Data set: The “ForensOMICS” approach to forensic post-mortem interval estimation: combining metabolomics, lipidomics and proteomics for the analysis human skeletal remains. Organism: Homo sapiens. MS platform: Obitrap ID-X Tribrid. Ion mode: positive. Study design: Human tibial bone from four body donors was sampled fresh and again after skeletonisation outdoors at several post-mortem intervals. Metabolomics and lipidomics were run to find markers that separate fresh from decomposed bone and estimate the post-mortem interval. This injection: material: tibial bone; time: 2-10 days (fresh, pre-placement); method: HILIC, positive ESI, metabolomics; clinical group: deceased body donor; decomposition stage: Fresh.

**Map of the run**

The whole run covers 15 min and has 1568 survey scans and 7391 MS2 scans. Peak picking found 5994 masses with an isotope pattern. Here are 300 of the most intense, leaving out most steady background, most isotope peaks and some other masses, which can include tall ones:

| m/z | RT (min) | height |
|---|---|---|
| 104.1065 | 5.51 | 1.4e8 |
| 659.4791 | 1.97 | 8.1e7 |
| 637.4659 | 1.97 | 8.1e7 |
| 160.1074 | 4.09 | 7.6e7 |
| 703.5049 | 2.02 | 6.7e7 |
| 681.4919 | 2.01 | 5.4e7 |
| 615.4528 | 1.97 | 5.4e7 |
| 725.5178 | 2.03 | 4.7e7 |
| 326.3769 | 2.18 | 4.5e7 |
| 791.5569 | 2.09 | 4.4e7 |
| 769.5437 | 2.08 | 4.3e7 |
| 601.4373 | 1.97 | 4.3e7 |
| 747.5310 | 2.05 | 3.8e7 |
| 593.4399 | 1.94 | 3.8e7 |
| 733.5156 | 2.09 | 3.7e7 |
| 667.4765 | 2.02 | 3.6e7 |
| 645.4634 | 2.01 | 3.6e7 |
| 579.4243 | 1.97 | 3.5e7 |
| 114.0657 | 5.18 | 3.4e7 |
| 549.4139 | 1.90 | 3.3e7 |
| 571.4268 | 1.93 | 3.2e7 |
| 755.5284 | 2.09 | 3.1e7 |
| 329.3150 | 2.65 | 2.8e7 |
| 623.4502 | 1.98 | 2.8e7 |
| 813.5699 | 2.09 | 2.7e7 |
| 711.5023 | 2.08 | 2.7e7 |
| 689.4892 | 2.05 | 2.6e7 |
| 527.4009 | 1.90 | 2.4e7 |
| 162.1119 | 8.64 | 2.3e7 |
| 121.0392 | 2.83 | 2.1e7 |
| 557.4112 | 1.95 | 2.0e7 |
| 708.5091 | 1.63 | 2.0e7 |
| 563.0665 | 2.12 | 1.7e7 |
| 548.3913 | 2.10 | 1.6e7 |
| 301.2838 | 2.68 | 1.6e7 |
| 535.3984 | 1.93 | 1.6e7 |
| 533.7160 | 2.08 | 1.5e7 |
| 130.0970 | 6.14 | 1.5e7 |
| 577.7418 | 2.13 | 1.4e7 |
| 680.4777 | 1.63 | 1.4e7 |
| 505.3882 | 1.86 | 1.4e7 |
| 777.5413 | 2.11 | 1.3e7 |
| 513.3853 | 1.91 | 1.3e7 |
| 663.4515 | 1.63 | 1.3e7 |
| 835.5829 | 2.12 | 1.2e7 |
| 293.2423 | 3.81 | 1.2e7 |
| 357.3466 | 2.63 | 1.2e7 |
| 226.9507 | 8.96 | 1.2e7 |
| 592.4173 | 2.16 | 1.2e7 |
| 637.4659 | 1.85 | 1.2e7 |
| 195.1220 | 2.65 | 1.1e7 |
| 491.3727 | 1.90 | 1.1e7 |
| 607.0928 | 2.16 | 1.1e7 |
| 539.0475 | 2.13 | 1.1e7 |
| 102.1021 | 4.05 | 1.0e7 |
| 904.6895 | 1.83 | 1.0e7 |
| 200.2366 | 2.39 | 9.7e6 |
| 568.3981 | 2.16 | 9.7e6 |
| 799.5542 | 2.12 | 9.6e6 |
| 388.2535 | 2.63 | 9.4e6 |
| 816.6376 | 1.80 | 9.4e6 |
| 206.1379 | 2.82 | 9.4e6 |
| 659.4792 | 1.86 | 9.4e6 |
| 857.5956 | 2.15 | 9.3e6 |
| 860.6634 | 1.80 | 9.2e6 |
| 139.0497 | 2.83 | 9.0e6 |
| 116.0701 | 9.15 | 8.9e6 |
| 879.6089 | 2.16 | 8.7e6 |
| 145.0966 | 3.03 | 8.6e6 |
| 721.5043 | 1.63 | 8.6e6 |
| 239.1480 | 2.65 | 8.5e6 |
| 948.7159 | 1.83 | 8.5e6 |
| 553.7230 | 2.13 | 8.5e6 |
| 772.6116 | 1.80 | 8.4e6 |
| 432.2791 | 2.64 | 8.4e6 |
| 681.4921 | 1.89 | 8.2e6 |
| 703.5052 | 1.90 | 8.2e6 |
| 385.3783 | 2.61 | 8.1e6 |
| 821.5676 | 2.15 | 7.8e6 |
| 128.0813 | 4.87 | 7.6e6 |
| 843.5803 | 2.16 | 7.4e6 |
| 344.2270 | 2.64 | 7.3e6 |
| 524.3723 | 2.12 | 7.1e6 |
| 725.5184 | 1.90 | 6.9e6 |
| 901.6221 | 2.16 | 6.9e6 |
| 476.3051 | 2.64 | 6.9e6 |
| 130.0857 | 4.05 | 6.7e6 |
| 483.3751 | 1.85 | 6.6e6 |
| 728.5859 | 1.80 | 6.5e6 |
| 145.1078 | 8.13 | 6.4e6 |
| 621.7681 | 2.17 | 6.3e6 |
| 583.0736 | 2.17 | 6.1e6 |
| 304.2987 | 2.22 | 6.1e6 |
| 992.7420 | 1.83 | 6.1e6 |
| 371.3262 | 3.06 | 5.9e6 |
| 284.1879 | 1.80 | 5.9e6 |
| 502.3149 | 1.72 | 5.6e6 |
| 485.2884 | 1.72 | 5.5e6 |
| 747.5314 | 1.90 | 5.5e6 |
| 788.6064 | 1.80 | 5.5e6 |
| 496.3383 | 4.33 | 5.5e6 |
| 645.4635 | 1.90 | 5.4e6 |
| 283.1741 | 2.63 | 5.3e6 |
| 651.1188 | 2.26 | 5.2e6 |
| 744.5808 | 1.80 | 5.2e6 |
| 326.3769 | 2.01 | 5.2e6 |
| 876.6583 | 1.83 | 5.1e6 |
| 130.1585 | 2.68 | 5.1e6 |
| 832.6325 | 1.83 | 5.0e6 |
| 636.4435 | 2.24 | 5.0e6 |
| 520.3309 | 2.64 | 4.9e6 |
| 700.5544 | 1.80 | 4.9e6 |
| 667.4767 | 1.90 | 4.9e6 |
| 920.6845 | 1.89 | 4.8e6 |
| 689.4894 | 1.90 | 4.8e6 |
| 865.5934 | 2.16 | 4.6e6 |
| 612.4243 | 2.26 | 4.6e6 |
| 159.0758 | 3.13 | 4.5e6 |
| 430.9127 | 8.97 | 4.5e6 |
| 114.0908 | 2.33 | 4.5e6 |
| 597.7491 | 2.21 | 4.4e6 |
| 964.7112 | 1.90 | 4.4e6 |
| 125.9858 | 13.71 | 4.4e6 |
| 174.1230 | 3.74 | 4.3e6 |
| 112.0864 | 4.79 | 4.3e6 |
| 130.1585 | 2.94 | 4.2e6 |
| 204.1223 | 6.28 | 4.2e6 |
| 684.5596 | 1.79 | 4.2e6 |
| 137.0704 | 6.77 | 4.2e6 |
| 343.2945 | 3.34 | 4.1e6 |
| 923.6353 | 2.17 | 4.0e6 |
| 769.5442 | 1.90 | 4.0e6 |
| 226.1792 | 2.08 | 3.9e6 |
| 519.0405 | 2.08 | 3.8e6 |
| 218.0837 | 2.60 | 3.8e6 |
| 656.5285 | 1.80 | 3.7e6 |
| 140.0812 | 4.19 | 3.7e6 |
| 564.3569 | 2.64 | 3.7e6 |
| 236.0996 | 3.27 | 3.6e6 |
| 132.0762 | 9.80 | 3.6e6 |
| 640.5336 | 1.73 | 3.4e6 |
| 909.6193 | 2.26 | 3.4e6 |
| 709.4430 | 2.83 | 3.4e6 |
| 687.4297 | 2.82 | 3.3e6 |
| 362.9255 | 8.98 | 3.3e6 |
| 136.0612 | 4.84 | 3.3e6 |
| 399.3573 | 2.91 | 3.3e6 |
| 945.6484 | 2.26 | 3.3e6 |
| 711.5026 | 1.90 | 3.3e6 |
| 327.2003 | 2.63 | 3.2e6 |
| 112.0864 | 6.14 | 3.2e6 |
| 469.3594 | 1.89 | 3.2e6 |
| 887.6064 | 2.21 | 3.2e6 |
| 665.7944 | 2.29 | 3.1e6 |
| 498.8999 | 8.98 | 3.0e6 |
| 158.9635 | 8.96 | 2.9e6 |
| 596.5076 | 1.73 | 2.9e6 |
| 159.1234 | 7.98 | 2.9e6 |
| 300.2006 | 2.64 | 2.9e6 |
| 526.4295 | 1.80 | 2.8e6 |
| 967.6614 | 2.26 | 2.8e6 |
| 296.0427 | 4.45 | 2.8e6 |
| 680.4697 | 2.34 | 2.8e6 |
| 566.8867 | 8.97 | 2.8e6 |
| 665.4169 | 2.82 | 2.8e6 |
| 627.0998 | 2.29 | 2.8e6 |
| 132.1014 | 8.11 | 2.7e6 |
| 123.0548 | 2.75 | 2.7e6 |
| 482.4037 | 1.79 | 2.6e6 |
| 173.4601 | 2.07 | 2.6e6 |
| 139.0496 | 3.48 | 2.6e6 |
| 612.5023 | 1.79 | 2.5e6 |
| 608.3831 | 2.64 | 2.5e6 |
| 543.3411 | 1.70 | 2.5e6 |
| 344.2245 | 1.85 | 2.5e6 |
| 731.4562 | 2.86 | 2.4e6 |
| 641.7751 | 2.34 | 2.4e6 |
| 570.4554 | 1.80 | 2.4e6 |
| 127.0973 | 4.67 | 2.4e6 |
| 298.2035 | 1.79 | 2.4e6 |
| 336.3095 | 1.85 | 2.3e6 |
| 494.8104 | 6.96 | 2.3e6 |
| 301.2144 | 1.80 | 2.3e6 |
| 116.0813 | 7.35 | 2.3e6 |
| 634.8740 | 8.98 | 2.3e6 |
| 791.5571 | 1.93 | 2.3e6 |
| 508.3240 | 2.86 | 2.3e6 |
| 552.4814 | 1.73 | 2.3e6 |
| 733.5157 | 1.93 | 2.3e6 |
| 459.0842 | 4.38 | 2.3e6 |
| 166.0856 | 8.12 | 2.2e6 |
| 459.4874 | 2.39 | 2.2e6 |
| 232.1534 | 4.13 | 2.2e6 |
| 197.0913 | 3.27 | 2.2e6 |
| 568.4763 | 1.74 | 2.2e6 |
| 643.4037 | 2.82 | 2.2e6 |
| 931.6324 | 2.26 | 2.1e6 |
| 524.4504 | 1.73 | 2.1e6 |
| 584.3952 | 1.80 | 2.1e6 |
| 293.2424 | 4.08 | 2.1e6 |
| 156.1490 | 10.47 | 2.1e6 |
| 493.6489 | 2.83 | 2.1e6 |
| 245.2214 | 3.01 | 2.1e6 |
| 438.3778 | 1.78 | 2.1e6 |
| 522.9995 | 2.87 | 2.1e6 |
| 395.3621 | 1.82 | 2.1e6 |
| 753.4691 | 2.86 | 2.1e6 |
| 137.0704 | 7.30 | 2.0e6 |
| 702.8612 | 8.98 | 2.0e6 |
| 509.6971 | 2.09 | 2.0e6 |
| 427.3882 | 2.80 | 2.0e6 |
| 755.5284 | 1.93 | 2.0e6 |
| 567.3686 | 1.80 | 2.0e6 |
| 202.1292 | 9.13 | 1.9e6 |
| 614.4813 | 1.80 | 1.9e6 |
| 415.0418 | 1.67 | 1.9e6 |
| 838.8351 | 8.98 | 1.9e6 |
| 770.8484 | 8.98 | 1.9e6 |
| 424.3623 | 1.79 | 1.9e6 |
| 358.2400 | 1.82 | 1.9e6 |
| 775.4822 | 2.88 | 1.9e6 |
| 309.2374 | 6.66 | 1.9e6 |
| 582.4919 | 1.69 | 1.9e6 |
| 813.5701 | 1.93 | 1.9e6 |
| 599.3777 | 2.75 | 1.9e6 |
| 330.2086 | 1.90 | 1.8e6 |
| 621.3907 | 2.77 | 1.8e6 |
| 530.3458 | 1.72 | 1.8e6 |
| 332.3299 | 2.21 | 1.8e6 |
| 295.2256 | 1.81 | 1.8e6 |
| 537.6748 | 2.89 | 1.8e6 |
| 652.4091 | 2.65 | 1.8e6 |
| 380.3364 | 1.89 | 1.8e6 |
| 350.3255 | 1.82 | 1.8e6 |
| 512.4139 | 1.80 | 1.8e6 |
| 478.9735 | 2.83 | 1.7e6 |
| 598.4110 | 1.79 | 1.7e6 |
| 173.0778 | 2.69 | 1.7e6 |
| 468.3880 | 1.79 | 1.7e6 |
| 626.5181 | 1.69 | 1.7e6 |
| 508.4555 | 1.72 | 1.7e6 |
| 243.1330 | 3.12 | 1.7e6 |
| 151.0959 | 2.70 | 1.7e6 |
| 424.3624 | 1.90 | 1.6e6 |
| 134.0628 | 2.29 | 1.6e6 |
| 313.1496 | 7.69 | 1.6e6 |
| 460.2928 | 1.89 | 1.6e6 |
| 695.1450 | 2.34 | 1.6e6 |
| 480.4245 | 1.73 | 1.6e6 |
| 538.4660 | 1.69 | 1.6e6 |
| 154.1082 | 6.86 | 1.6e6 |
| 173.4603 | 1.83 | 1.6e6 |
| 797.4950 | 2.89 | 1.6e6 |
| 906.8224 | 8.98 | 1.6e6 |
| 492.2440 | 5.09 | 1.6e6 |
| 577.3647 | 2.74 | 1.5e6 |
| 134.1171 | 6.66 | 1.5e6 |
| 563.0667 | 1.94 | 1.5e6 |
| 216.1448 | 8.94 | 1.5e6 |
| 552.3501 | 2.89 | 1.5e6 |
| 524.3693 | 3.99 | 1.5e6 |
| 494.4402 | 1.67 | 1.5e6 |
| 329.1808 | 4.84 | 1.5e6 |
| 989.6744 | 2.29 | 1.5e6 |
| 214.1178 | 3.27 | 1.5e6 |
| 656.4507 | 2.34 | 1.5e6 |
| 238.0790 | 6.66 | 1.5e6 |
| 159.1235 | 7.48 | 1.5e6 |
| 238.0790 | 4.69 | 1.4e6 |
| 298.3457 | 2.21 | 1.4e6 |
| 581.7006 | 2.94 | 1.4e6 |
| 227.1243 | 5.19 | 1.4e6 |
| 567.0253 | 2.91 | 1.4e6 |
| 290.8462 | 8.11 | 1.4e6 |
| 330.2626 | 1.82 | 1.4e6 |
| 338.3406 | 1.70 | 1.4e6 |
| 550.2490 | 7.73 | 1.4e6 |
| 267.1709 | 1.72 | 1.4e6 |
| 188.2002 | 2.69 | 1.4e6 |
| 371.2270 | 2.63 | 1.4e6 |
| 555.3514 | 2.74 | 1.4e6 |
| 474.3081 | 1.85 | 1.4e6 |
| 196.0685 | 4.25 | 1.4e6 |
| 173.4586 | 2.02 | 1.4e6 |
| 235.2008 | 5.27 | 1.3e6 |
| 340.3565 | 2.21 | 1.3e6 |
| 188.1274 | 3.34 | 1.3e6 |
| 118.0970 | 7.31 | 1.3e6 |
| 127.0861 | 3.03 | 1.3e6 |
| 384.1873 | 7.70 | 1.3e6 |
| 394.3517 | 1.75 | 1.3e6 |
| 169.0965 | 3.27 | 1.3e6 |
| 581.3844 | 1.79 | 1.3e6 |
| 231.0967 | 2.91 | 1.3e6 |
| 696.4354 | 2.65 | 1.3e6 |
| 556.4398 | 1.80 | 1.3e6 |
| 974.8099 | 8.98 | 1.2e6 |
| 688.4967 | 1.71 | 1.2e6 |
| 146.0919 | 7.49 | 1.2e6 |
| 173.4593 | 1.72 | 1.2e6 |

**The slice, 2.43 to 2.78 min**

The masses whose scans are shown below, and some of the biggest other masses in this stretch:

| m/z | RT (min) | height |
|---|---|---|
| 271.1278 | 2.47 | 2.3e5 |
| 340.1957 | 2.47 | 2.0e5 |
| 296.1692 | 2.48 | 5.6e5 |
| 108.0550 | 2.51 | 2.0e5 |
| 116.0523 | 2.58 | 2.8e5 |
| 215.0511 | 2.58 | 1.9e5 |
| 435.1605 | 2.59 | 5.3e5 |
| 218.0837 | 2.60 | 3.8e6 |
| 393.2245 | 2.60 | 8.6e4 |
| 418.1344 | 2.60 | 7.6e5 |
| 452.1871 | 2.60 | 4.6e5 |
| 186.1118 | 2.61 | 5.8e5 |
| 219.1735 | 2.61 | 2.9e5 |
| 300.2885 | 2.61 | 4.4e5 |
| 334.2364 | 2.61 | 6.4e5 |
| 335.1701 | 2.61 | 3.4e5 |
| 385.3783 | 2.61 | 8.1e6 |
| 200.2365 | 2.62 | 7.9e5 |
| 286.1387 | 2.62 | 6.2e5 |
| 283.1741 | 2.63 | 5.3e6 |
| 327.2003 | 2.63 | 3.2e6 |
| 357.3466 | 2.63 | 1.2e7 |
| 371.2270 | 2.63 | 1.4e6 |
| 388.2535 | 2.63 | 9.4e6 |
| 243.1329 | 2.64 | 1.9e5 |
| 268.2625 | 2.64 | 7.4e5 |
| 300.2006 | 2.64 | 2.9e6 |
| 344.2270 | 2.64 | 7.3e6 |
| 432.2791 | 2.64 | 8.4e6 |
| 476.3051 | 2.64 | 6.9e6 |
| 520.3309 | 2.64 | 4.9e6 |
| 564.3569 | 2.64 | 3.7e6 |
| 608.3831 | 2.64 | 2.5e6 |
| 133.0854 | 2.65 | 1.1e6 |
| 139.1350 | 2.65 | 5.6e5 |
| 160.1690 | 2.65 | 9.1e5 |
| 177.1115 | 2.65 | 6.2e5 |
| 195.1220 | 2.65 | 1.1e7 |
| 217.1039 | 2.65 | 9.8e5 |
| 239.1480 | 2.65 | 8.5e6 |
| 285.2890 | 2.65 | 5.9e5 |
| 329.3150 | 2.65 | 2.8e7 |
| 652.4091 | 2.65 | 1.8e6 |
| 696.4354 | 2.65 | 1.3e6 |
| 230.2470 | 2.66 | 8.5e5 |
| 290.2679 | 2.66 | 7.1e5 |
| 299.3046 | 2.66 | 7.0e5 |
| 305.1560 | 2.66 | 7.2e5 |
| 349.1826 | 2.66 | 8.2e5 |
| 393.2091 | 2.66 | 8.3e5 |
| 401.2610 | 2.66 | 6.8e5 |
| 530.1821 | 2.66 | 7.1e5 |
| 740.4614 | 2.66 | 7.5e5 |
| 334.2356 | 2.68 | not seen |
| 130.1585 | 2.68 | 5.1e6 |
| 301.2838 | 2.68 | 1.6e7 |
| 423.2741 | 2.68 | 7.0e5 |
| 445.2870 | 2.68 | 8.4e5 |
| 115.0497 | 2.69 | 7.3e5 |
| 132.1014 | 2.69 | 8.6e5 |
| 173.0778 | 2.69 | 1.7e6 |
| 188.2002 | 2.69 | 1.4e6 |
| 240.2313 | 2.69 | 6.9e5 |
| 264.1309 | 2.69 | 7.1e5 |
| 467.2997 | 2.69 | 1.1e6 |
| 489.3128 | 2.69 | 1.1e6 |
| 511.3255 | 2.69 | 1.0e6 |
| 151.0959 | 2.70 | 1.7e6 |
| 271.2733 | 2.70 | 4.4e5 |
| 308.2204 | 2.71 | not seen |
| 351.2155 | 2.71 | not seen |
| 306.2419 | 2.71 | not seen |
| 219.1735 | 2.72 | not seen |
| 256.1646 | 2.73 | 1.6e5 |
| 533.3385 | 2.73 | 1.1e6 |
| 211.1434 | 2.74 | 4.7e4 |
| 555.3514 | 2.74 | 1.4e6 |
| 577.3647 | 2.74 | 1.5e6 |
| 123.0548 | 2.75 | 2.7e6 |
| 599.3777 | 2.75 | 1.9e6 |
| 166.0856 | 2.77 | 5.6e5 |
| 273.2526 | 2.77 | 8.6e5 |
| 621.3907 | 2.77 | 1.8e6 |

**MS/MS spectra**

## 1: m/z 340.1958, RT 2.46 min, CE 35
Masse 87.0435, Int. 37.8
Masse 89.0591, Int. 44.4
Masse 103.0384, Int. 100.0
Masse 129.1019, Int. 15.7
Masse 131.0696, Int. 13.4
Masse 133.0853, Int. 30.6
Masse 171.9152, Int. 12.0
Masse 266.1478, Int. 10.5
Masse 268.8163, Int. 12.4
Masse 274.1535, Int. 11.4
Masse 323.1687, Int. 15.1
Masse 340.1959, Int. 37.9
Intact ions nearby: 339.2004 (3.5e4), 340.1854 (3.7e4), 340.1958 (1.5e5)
The ion is C14H30NO8+.
Peak assignments:
87.0435 = C4H7O2+
89.0591 = C4H9O2+
103.0384 = C4H7O3+
131.0696 = C6H11O3+
133.0853 = C6H13O3+
323.1687 = C14H27O8+ (loss of NH3)
340.1959 = C14H30NO8+ (precursor)
Candidates for C14H26O8 [M+NH4]+, with the chance of each:
1,4,7,10,13,16,19-heptaoxacyclohenicosan-2-one, O=C1COCCOCCOCCOCCOCCOCCO1 (13%)
C=COCCOCCOCCOCCOCCOCC(=O)O (5%)
CC(C)(C)OC(=O)COCCOCCOCCOCC(=O)O (3%)
other (79%)

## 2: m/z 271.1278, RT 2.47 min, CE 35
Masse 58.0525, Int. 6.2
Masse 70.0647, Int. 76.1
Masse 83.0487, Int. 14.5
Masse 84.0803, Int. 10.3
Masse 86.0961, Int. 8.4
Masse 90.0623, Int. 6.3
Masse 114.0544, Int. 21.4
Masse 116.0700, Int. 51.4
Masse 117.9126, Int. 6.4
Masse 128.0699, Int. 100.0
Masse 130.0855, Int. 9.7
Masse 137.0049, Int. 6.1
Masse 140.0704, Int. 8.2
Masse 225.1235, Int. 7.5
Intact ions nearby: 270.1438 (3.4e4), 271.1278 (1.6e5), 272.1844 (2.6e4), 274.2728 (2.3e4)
C12H19N2O5+; most likely C12H18N2O5 as [M+H]+. No structure assigned.
Peak assignments:
70.0647 = C4H8N+
83.0487 = C5H7O+
84.0803 = C5H10N+
86.0961 = C5H12N+
114.0544 = C5H8NO2+
116.0700 = C5H10NO2+
128.0699 = C6H10NO2+
130.0855 = C6H12NO2+
140.0704 = C7H10NO2+
Candidates for C12H18N2O5 [M+H]+, with the chance of each:
COC(=O)C1CCCN1C(=O)N1CCCC1C(=O)O (13%)
other (87%)

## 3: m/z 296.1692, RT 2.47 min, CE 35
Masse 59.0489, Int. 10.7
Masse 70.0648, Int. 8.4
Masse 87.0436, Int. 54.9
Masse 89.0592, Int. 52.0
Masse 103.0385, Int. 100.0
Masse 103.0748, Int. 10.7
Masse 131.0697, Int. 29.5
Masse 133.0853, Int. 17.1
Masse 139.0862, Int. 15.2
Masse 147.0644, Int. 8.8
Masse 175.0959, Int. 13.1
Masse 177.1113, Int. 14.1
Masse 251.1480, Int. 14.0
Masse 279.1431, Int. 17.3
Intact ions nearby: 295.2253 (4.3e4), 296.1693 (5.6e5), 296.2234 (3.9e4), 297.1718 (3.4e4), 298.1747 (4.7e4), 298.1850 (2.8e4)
The ion is C12H26NO7+.
Peak assignments:
59.0489 = C3H7O+
87.0436 = C4H7O2+
89.0592 = C4H9O2+
103.0385 = C4H7O3+
103.0748 = C5H11O2+
131.0697 = C6H11O3+
133.0853 = C6H13O3+
147.0644 = C6H11O4+
175.0959 = C8H15O4+
177.1113 = C8H17O4+
251.1480 = C11H23O6+ (loss of CH3NO)
279.1431 = C12H23O7+ (loss of NH3)

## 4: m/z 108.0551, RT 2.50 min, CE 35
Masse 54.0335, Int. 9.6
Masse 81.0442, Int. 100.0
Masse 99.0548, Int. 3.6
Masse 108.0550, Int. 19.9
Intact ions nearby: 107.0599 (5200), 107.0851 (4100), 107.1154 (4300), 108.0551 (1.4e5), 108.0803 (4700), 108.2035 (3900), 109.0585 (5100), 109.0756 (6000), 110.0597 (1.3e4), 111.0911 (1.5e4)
C5H6N3+; most likely C5H5N3 as [M+H]+. No structure assigned.
Peak assignments:
54.0335 = C3H4N+ (loss of C2H2N2)
81.0442 = C4H5N2+ (loss of HCN)
108.0550 = C5H6N3+ (precursor)
Candidates for C5H5N3 [M+H]+, with the chance of each:
2-(1H-imidazol-5-yl)acetonitrile, N#CCc1cnc[nH]1 (41%)
other (59%)

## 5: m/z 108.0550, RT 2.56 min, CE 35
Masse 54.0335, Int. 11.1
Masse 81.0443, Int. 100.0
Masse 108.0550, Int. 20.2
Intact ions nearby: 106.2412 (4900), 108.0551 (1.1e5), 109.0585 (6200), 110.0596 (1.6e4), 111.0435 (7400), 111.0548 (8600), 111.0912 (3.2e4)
Best ion formula, uncertain: C5H6N3+.
Peak assignments:
54.0335 = C3H4N+ (loss of C2H2N2)
81.0443 = C4H5N2+ (loss of HCN)
108.0550 = C5H6N3+ (precursor)

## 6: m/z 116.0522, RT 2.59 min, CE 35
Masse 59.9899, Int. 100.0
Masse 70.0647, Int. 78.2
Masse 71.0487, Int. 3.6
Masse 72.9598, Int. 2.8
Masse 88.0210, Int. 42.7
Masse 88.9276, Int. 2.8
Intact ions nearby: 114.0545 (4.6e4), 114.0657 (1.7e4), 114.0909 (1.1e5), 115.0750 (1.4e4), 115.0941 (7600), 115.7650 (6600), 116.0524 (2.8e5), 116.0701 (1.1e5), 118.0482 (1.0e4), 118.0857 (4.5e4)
C5H10NS+; most likely C5H9NS as [M+H]+. No structure assigned.
Peak assignments:
59.9899 = CH2NS+ (loss of C4H8)
70.0647 = C4H8N+ (loss of CH2S)
88.0210 = C3H6NS+ (loss of C2H4)
Candidates for C5H9NS [M+H]+, with the chance of each:
Butyl isothiocyanate, CCCCN=C=S (22%)
butyl thiocyanate, CCCCSC#N (3%)
other (75%)

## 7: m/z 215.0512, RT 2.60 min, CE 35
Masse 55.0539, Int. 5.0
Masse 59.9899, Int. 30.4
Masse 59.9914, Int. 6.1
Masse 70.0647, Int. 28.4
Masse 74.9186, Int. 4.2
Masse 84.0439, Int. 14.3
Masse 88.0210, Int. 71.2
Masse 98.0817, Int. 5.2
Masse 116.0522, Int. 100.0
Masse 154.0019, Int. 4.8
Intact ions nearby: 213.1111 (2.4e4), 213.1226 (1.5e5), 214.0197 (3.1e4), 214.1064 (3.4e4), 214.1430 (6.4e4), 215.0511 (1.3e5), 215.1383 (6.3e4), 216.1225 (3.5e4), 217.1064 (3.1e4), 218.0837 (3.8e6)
Formula candidates: C5H15N2O3S2+ 0.81. If right, neutral C5H14N2O3S2, [M+H]+. If C5H15N2O3S2+: peaks explained: 116.0522 C5H10NS+, 88.0210 C3H6NS+, 84.0439 C4H6NO+, 70.0647 C4H8N+, 59.9899 CH2NS+, 55.0539 C4H7+.

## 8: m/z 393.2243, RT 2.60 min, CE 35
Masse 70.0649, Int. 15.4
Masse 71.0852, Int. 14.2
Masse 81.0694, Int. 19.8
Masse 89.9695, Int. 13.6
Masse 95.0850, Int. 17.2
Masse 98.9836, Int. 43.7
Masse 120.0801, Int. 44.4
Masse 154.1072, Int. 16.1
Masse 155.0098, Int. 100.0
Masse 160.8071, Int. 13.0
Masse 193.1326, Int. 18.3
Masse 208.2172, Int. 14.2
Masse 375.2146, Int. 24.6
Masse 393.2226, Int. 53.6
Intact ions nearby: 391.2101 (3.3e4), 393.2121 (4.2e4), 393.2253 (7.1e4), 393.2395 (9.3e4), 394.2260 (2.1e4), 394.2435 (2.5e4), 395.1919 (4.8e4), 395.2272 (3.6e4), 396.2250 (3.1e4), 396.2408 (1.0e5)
Formula candidates: C21H30N4NaO2+ 0.26. The spectrum may be mixed.

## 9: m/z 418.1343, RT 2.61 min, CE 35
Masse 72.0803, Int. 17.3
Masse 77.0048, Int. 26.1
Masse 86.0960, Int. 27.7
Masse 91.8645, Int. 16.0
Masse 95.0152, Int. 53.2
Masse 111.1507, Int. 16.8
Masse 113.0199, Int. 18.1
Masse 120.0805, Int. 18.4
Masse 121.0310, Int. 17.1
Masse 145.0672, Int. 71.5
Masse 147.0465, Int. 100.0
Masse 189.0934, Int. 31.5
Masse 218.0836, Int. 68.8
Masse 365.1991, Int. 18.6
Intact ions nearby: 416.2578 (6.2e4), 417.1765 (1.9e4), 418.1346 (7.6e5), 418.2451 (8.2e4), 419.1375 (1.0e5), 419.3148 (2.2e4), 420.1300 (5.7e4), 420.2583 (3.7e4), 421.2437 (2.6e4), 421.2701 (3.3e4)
No confident match or formula.

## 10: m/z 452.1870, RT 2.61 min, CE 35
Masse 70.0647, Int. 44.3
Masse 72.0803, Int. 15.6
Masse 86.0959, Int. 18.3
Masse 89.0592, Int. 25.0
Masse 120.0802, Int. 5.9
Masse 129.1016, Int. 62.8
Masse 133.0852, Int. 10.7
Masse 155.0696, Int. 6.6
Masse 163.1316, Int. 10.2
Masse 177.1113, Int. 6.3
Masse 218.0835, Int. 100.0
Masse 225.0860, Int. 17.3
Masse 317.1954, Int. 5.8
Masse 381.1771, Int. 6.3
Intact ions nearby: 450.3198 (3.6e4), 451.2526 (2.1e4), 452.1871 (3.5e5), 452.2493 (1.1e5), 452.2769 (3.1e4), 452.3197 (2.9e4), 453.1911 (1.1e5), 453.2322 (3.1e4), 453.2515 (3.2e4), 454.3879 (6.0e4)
No annotation.

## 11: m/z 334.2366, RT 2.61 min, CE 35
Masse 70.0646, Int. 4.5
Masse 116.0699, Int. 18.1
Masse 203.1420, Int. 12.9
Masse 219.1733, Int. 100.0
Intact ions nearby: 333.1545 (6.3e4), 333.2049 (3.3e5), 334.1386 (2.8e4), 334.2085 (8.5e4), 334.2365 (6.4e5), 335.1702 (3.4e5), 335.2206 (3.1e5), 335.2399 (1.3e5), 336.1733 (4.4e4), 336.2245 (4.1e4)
C20H32NO3+; most likely C20H31NO3 as [M+H]+. No structure assigned.
Peak assignments:
70.0646 = C4H8N+
116.0699 = C5H10NO2+
203.1420 = C14H19O+
219.1733 = C15H23O+
Candidates for C20H31NO3 [M+H]+, with the chance of each:
CC(C)(C)c1cc(CN2CCCC2C(=O)O)cc(C(C)(C)C)c1O (in silico) (22%)
other (78%)

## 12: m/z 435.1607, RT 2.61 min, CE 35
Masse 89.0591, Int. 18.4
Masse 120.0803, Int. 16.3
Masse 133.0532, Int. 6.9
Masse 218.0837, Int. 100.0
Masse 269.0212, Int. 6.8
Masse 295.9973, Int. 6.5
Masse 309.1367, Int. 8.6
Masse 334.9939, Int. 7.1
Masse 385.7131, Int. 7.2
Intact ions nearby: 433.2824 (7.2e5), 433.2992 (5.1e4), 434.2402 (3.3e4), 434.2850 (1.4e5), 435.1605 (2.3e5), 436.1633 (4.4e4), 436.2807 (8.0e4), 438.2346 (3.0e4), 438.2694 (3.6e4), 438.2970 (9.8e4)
Possibly a dimer of the ion at 218.0837.

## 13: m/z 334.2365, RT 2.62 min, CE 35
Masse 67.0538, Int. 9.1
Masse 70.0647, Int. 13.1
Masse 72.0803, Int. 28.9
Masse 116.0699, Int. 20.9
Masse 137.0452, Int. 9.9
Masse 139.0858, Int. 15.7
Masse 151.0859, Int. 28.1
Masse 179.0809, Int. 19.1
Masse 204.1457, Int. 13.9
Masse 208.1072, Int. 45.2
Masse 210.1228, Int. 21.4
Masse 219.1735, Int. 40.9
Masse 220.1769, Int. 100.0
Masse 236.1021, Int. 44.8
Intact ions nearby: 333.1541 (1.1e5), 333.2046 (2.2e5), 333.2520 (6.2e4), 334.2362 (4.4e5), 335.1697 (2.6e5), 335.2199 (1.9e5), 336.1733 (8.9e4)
Best ion formula, uncertain: C20H32NO3+. Some main peaks are unassigned, so the spectrum may be mixed.

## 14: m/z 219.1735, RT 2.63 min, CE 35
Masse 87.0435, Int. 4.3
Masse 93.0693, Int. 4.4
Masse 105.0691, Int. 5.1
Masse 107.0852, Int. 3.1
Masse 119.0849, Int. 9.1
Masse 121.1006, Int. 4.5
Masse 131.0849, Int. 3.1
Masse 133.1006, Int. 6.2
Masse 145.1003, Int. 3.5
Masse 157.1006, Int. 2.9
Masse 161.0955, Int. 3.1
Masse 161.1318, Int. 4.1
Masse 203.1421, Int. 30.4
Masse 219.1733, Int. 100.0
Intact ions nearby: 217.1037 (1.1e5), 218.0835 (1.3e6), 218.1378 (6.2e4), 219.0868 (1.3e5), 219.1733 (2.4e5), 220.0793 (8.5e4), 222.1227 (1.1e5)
Appears at about the same time as scan 11, which has this ion among its fragments, so it may be a piece broken off in the ion source. Without that clue: The ion is C15H23O+. Class: Benzene and substituted derivatives.
Peak assignments:
93.0693 = C7H9+
105.0691 = C8H9+
107.0852 = C8H11+
119.0849 = C9H11+
121.1006 = C9H13+ (loss of C6H10O)
131.0849 = C10H11+ (loss of C5H12O)
133.1006 = C10H13+ (loss of C5H10O)
145.1003 = C11H13+ (loss of C4H10O)
157.1006 = C12H13+
161.0955 = C11H13O+ (loss of C4H10)
161.1318 = C12H17+ (loss of C3H6O)
203.1421 = C14H19O+ (loss of CH4)
219.1733 = C15H23O+ (precursor)

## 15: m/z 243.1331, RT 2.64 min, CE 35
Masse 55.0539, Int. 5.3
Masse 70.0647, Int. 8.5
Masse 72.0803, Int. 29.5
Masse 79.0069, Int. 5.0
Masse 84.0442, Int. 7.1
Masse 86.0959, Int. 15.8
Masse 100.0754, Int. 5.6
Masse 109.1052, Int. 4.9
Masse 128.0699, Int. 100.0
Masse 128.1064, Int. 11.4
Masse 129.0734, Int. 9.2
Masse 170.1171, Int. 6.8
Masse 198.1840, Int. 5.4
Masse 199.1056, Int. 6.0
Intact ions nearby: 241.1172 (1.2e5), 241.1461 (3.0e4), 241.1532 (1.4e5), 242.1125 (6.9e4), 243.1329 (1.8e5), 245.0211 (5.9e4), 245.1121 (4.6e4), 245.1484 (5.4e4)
C11H19N2O4+; most likely C11H18N2O4 as [M+H]+. No structure assigned.
Peak assignments:
55.0539 = C4H7+
70.0647 = C4H8N+
72.0803 = C4H10N+
84.0442 = C4H6NO+
86.0959 = C5H12N+
100.0754 = C5H10NO+
128.0699 = C6H10NO2+
128.1064 = C7H14NO+
170.1171 = C9H16NO2+ (loss of C2H3NO2)

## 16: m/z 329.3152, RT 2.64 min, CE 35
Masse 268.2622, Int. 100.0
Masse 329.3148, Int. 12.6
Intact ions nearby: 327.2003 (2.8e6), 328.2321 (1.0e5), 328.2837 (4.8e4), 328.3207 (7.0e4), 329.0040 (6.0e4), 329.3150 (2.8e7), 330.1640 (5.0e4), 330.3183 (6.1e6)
[M+H]+ of C19H40N2O2; probably N,N-dimethyl-3-(tetradecanoylamino)propan-1-amine oxide, CCCCCCCCCCCCCC(=O)NCCC[N+](C)(C)[O-] or a near isomer. Class: Fatty Acyls.
Peak assignments:
268.2622 = C17H34NO+ (loss of C2H7NO)
329.3148 = C19H41N2O2+ (precursor)

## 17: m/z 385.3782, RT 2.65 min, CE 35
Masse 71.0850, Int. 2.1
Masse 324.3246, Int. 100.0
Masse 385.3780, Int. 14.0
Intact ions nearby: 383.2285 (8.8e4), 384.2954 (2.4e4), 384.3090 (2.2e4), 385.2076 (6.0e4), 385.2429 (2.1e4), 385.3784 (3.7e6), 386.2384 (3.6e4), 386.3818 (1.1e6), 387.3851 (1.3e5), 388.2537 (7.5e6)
[M+H]+ of C23H48N2O2; a weak lead is N,N-dimethyl-3-(octadecanoylamino)propan-1-amine oxide, CCCCCCCCCCCCCCCCCC(=O)NCCC[N+](C)(C)[O-] or something close to it. A better scan would help confirm this.
Peak assignments:
324.3246 = C21H42NO+ (loss of C2H7NO)
385.3780 = C23H49N2O2+ (precursor)

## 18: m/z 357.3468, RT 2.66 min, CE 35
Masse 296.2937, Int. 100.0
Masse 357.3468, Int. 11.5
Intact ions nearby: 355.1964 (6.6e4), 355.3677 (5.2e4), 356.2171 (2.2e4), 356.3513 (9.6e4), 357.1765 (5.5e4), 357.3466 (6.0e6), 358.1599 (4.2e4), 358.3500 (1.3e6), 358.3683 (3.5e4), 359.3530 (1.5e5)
[M+H]+ of C21H44N2O2; a weak lead is 3-(hexadecanoylamino)-N,N-dimethylpropan-1-amine oxide, CCCCCCCCCCCCCCCC(=O)NCCC[N+](C)(C)[O-] or something close to it.
Peak assignments:
296.2937 = C19H38NO+ (loss of C2H7NO)
357.3468 = C21H45N2O2+ (precursor)

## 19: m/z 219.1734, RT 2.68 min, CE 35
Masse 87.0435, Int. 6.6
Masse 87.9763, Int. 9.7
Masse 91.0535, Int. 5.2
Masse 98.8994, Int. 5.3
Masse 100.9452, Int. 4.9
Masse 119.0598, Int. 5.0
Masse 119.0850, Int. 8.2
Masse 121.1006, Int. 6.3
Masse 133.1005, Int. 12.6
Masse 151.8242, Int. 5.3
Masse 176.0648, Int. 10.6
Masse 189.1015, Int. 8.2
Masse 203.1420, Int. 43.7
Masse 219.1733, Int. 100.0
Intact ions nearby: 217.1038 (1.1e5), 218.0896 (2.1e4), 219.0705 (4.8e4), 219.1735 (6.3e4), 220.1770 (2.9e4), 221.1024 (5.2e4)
Comes out with scan 11, whose fragments include this mass, so it may be a piece broken off in the ion source. From this scan alone: No confident match or formula.

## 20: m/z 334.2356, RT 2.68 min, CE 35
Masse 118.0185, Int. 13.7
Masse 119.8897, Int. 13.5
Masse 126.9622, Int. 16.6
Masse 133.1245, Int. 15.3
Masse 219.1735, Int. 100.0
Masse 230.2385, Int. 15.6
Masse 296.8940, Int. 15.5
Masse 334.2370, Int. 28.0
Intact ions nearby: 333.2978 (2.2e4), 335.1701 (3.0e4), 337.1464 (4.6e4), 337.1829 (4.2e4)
The ion is C20H32NO3+. A better scan would help confirm this.
Peak assignments:
219.1735 = C15H23O+
334.2370 = C20H32NO3+ (precursor)

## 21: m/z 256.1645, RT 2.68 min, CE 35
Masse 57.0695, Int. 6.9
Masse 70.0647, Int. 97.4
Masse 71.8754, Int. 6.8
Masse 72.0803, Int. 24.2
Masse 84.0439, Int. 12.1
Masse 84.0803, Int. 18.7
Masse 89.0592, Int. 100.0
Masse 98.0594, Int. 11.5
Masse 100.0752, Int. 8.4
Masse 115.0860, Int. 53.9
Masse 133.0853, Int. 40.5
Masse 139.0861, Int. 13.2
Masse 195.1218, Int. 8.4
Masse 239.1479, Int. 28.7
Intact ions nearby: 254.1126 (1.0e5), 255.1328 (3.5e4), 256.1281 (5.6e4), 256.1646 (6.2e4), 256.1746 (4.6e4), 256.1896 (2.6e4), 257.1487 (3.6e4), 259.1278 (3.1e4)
C12H22N3O3+; most likely C12H21N3O3 as [M+H]+. No structure assigned. A better scan would help confirm this. The spectrum may be mixed.
Peak assignments:
57.0695 = C4H9+
70.0647 = C4H8N+
72.0803 = C4H10N+
84.0439 = C4H6NO+
84.0803 = C5H10N+
98.0594 = C5H8NO+
100.0752 = C5H10NO+
115.0860 = C5H11N2O+
139.0861 = C7H11N2O+

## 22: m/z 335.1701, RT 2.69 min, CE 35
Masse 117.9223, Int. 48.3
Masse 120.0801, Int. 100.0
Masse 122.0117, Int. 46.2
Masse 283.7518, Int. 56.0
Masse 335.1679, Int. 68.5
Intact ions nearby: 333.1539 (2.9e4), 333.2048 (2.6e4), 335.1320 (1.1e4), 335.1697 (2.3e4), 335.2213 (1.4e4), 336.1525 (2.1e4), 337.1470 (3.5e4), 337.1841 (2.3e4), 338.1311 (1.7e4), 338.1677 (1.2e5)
Best ion formula, uncertain: C16H23N4O4+. A better scan would help confirm this. The spectrum may be mixed.

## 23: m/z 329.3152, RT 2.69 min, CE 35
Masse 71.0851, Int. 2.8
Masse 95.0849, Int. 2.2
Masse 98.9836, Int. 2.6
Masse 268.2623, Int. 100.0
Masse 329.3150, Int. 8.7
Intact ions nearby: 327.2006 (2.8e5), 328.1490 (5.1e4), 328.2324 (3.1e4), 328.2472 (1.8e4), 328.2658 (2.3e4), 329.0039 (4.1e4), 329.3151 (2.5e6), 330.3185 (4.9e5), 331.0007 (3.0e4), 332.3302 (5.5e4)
[M+H]+ of C19H40N2O2; probably N,N-dimethyl-3-(tetradecanoylamino)propan-1-amine oxide, CCCCCCCCCCCCCC(=O)NCCC[N+](C)(C)[O-] or a near isomer.
Peak assignments:
268.2623 = C17H34NO+ (loss of C2H7NO)
329.3150 = C19H41N2O2+ (precursor)

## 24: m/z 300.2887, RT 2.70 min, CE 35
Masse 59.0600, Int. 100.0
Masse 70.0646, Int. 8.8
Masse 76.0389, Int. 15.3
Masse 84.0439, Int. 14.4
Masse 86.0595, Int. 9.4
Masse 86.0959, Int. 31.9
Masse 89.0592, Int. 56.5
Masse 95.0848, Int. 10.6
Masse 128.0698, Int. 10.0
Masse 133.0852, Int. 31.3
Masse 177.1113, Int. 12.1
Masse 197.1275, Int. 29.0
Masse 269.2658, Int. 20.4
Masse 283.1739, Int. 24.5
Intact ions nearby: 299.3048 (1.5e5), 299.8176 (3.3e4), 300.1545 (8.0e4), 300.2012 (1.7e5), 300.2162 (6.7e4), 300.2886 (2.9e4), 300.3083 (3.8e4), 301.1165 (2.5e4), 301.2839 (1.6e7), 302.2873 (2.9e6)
The ion is C18H38NO2+. A better scan would help confirm this. Some main peaks are unassigned, so the spectrum may be mixed. The spectrum may be mixed.

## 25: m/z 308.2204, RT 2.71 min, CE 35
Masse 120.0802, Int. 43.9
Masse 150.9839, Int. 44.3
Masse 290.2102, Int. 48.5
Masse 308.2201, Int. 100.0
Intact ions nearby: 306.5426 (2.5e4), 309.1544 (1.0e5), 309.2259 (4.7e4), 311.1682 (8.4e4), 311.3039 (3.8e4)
Best ion formula, uncertain: C18H30NO3+.
Peak assignments:
120.0802 = C8H10N+
290.2102 = C18H28NO2+ (loss of H2O)
308.2201 = C18H30NO3+ (precursor)

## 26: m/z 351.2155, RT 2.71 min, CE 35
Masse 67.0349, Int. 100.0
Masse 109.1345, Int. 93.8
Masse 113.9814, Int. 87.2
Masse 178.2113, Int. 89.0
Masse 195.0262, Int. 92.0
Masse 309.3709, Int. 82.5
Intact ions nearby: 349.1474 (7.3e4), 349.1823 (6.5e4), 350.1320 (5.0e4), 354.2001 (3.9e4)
Best ion formula, uncertain: C20H31O5+. A better scan would help confirm this. Some main peaks are unassigned, so the spectrum may be mixed.

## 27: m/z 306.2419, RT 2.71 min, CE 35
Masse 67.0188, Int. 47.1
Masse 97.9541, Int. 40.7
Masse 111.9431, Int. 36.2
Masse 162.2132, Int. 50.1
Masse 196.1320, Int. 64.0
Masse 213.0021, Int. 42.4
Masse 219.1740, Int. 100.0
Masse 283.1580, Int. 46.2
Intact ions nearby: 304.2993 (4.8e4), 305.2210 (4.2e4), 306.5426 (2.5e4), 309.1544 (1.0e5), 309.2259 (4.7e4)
Best ion formula, uncertain: C19H32NO2+.

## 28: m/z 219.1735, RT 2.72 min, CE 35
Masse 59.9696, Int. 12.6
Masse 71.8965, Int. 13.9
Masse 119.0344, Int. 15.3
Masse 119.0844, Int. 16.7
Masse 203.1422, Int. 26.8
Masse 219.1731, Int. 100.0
C15H23O+; most likely C15H22O as [M+H]+. No structure assigned.
Peak assignments:
119.0844 = C9H11+
203.1422 = C14H19O+ (loss of CH4)
219.1731 = C15H23O+ (precursor)

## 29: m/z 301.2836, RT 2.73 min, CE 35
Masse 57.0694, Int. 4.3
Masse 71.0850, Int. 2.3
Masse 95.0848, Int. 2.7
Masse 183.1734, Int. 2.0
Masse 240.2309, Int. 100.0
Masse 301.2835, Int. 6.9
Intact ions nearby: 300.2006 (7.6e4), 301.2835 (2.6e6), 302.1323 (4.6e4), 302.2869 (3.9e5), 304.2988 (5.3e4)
[M+H]+ of C17H36N2O2; probably lauramidopropyl dimethylamine oxide, CCCCCCCCCCCC(=O)NCCC[N+](C)(C)[O-] or a near isomer. Class: Fatty Acyls.
Peak assignments:
57.0694 = C4H9+
240.2309 = C15H30NO+ (loss of C2H7NO)
301.2835 = C17H37N2O2+ (precursor)

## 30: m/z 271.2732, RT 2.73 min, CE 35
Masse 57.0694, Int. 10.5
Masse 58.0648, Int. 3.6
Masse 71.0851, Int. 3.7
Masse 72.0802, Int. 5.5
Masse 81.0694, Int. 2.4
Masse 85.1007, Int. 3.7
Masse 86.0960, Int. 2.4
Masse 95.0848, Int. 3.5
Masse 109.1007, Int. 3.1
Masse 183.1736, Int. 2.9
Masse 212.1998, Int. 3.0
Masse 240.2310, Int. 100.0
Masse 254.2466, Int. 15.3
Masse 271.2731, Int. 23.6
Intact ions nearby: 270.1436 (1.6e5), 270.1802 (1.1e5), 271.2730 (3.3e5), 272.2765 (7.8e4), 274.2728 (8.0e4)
[M+H]+ of C16H34N2O; a weak lead is N-[3-(methylamino)propyl]dodecanamide, CCCCCCCCCCCC(=O)NCCCNC or something close to it.
Peak assignments:
57.0694 = C4H9+
72.0802 = C4H10N+
240.2310 = C15H30NO+ (loss of CH5N)
254.2466 = C16H32NO+ (loss of NH3)
271.2731 = C16H35N2O+ (precursor)

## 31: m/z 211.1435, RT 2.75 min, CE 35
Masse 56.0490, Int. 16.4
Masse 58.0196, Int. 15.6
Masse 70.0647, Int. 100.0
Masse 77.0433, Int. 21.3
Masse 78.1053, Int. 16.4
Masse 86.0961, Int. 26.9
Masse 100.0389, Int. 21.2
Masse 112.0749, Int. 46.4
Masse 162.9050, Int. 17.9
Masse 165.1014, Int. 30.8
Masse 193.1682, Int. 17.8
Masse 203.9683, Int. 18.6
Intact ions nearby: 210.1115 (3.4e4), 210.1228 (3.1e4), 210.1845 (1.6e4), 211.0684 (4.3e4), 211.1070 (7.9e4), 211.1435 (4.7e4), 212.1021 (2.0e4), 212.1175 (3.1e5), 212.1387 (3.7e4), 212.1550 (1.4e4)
C11H19N2O2+; most likely C11H18N2O2 as [M+H]+. No structure assigned. Class: Carboxylic acids and derivatives. The spectrum may be mixed.
Peak assignments:
56.0490 = C3H6N+
70.0647 = C4H8N+
86.0961 = C5H12N+
100.0389 = C4H6NO2+
112.0749 = C6H10NO+ (loss of C5H9NO)
165.1014 = C9H13N2O+ (loss of C2H6O)

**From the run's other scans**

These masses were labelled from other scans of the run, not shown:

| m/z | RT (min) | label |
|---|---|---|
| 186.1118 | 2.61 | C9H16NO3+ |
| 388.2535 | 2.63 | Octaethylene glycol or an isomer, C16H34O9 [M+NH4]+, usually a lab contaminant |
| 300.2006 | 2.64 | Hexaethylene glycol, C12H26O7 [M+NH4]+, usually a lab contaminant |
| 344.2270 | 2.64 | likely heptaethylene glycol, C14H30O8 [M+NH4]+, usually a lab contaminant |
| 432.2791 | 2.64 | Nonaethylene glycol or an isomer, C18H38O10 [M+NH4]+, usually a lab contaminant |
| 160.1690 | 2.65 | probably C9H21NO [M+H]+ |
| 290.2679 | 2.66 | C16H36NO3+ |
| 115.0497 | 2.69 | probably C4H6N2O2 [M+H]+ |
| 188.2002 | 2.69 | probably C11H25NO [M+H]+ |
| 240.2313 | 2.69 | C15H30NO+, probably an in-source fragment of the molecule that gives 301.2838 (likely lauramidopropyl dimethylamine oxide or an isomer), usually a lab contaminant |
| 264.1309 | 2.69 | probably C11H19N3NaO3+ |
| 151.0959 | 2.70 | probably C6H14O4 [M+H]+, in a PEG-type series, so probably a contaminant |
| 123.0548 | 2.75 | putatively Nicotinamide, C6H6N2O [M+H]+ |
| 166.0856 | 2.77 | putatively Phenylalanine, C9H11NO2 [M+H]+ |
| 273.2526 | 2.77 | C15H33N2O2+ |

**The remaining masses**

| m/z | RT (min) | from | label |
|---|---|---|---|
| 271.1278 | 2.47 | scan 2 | probably C12H18N2O5 [M+H]+ |
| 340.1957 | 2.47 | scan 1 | C14H30NO8+ |
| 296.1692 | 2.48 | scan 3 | C12H26NO7+ |
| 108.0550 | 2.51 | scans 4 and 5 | probably C5H5N3 [M+H]+ |
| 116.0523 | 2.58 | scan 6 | probably C5H9NS [M+H]+ |
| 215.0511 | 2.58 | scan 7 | unknown |
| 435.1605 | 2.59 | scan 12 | unknown |
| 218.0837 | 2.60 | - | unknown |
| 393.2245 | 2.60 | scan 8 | unknown |
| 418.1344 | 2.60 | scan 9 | unknown |
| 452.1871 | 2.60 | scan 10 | unknown |
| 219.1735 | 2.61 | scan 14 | C15H23O+ |
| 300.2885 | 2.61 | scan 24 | probably C18H38NO2+ (the spectrum may be mixed) |
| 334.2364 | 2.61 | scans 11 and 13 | probably C20H31NO3 [M+H]+ |
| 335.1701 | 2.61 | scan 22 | tentatively C16H23N4O4+ (the spectrum may be mixed) |
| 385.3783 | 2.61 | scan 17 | tentatively N,N-dimethyl-3-(octadecanoylamino)propan-1-amine oxide or an isomer, C23H48N2O2 [M+H]+, usually a lab contaminant |
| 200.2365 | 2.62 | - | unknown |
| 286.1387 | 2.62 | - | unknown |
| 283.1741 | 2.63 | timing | probably [M+H]+ of the molecule that gives 300.2006 (Hexaethylene glycol), usually a lab contaminant |
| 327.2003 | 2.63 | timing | probably [M+H]+ of the molecule that gives 344.2270 (likely heptaethylene glycol), usually a lab contaminant |
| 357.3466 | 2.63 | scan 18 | tentatively 3-(hexadecanoylamino)-N,N-dimethylpropan-1-amine oxide or an isomer, C21H44N2O2 [M+H]+, usually a lab contaminant |
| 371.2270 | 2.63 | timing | probably [M+H]+ of the molecule that gives 388.2535 (Octaethylene glycol or an isomer), usually a lab contaminant |
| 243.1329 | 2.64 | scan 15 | probably C11H18N2O4 [M+H]+ |
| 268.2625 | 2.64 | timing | probably an in-source fragment of the molecule that gives 329.3150 (C19H40N2O2), usually a lab contaminant |
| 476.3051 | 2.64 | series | likely an ethoxylated polymer, in a series with steps of C2H4O |
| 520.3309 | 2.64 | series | likely an ethoxylated polymer, in a series with steps of C2H4O |
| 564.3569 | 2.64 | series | likely an ethoxylated polymer, in a series with steps of C2H4O |
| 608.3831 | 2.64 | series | likely an ethoxylated polymer, in a series with steps of C2H4O |
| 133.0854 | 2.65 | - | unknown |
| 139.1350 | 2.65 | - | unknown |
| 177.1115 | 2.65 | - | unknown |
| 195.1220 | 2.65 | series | likely an ethoxylated polymer, in a series with steps of C2H4O |
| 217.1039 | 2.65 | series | likely an ethoxylated polymer, in a series with steps of C2H4O |
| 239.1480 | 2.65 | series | likely an ethoxylated polymer, in a series with steps of C2H4O |
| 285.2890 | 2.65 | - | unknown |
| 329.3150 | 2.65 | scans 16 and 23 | likely N,N-dimethyl-3-(tetradecanoylamino)propan-1-amine oxide or an isomer, C19H40N2O2 [M+H]+, usually a lab contaminant |
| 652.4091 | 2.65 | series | likely an ethoxylated polymer, in a series with steps of C2H4O |
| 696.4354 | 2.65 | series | likely an ethoxylated polymer, in a series with steps of C2H4O |
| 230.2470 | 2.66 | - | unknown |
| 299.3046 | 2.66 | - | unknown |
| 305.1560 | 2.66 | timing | probably [M+Na]+ of the molecule that gives 300.2006 (Hexaethylene glycol), usually a lab contaminant |
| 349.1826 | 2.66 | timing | probably [M+Na]+ of the molecule that gives 344.2270 (likely heptaethylene glycol), usually a lab contaminant |
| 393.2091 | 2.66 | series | likely an ethoxylated polymer, in a series with steps of C2H4O |
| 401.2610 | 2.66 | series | likely an ethoxylated polymer, in a series with steps of C2H4O |
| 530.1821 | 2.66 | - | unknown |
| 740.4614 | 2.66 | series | likely an ethoxylated polymer, in a series with steps of C2H4O |
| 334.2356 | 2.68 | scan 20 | probably C20H32NO3+ (not in the survey scan, so doubtful) |
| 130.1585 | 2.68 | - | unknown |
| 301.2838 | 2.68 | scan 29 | likely lauramidopropyl dimethylamine oxide or an isomer, C17H36N2O2 [M+H]+, usually a lab contaminant |
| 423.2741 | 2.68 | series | likely an ethoxylated polymer, in a series with steps of C2H4O |
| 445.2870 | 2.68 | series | likely an ethoxylated polymer, in a series with steps of C2H4O |
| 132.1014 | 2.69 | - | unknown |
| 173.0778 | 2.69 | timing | probably [M+Na]+ of the molecule that gives 151.0959 (C6H14O4), in a PEG-type series, so probably a contaminant |
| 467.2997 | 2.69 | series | likely an ethoxylated polymer, in a series with steps of C2H4O |
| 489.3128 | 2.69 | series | likely an ethoxylated polymer, in a series with steps of C2H4O |
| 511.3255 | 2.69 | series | likely an ethoxylated polymer, in a series with steps of C2H4O |
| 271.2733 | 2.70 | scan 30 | tentatively N-[3-(methylamino)propyl]dodecanamide or an isomer, C16H34N2O [M+H]+, usually a lab contaminant |
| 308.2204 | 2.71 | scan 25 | tentatively C18H30NO3+ (not in the survey scan, so doubtful) |
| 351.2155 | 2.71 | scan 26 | tentatively C20H31O5+ (the spectrum may be mixed) (not in the survey scan, so doubtful) |
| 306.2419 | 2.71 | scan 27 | tentatively C19H32NO2+ (not in the survey scan, so doubtful) |
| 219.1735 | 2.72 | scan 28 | probably C15H22O [M+H]+ (not in the survey scan, so doubtful) |
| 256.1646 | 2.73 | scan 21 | probably C12H21N3O3 [M+H]+ (the spectrum may be mixed) |
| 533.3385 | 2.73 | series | likely an ethoxylated polymer, in a series with steps of C2H4O |
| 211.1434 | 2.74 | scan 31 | probably C11H18N2O2 [M+H]+ (the spectrum may be mixed) |
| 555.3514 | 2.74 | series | likely an ethoxylated polymer, in a series with steps of C2H4O |
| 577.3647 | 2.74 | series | likely an ethoxylated polymer, in a series with steps of C2H4O |
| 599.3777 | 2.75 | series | likely an ethoxylated polymer, in a series with steps of C2H4O |
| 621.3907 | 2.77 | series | likely an ethoxylated polymer, in a series with steps of C2H4O |

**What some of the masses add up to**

- At 2.63 min, 2 masses probably come from one molecule, Octaethylene glycol or an isomer (C16H34O9), usually a lab contaminant: 388.2535 [M+NH4]+ and 371.2270 [M+H]+.
- At 2.64 min, 3 masses probably come from one molecule, likely heptaethylene glycol (C14H30O8), usually a lab contaminant: 344.2270 [M+NH4]+, 327.2003 [M+H]+ and 349.1826 [M+Na]+.
- At 2.64 min, 3 masses probably come from one molecule, Hexaethylene glycol (C12H26O7), usually a lab contaminant: 300.2006 [M+NH4]+, 283.1741 [M+H]+ and 305.1560 [M+Na]+.
- At 2.65 min, 2 masses probably come from one molecule, likely N,N-dimethyl-3-(tetradecanoylamino)propan-1-amine oxide or an isomer (C19H40N2O2), usually a lab contaminant: 329.3150 [M+H]+ and 268.2625 fragment.
- At 2.68 min, 2 masses probably come from one molecule, likely lauramidopropyl dimethylamine oxide or an isomer (C17H36N2O2), usually a lab contaminant: 301.2838 [M+H]+ and 240.2313 fragment.
- At 2.70 min, 2 masses probably come from one molecule, C6H14O4, in a PEG-type series, so probably a contaminant: 151.0959 [M+H]+ and 173.0778 [M+Na]+.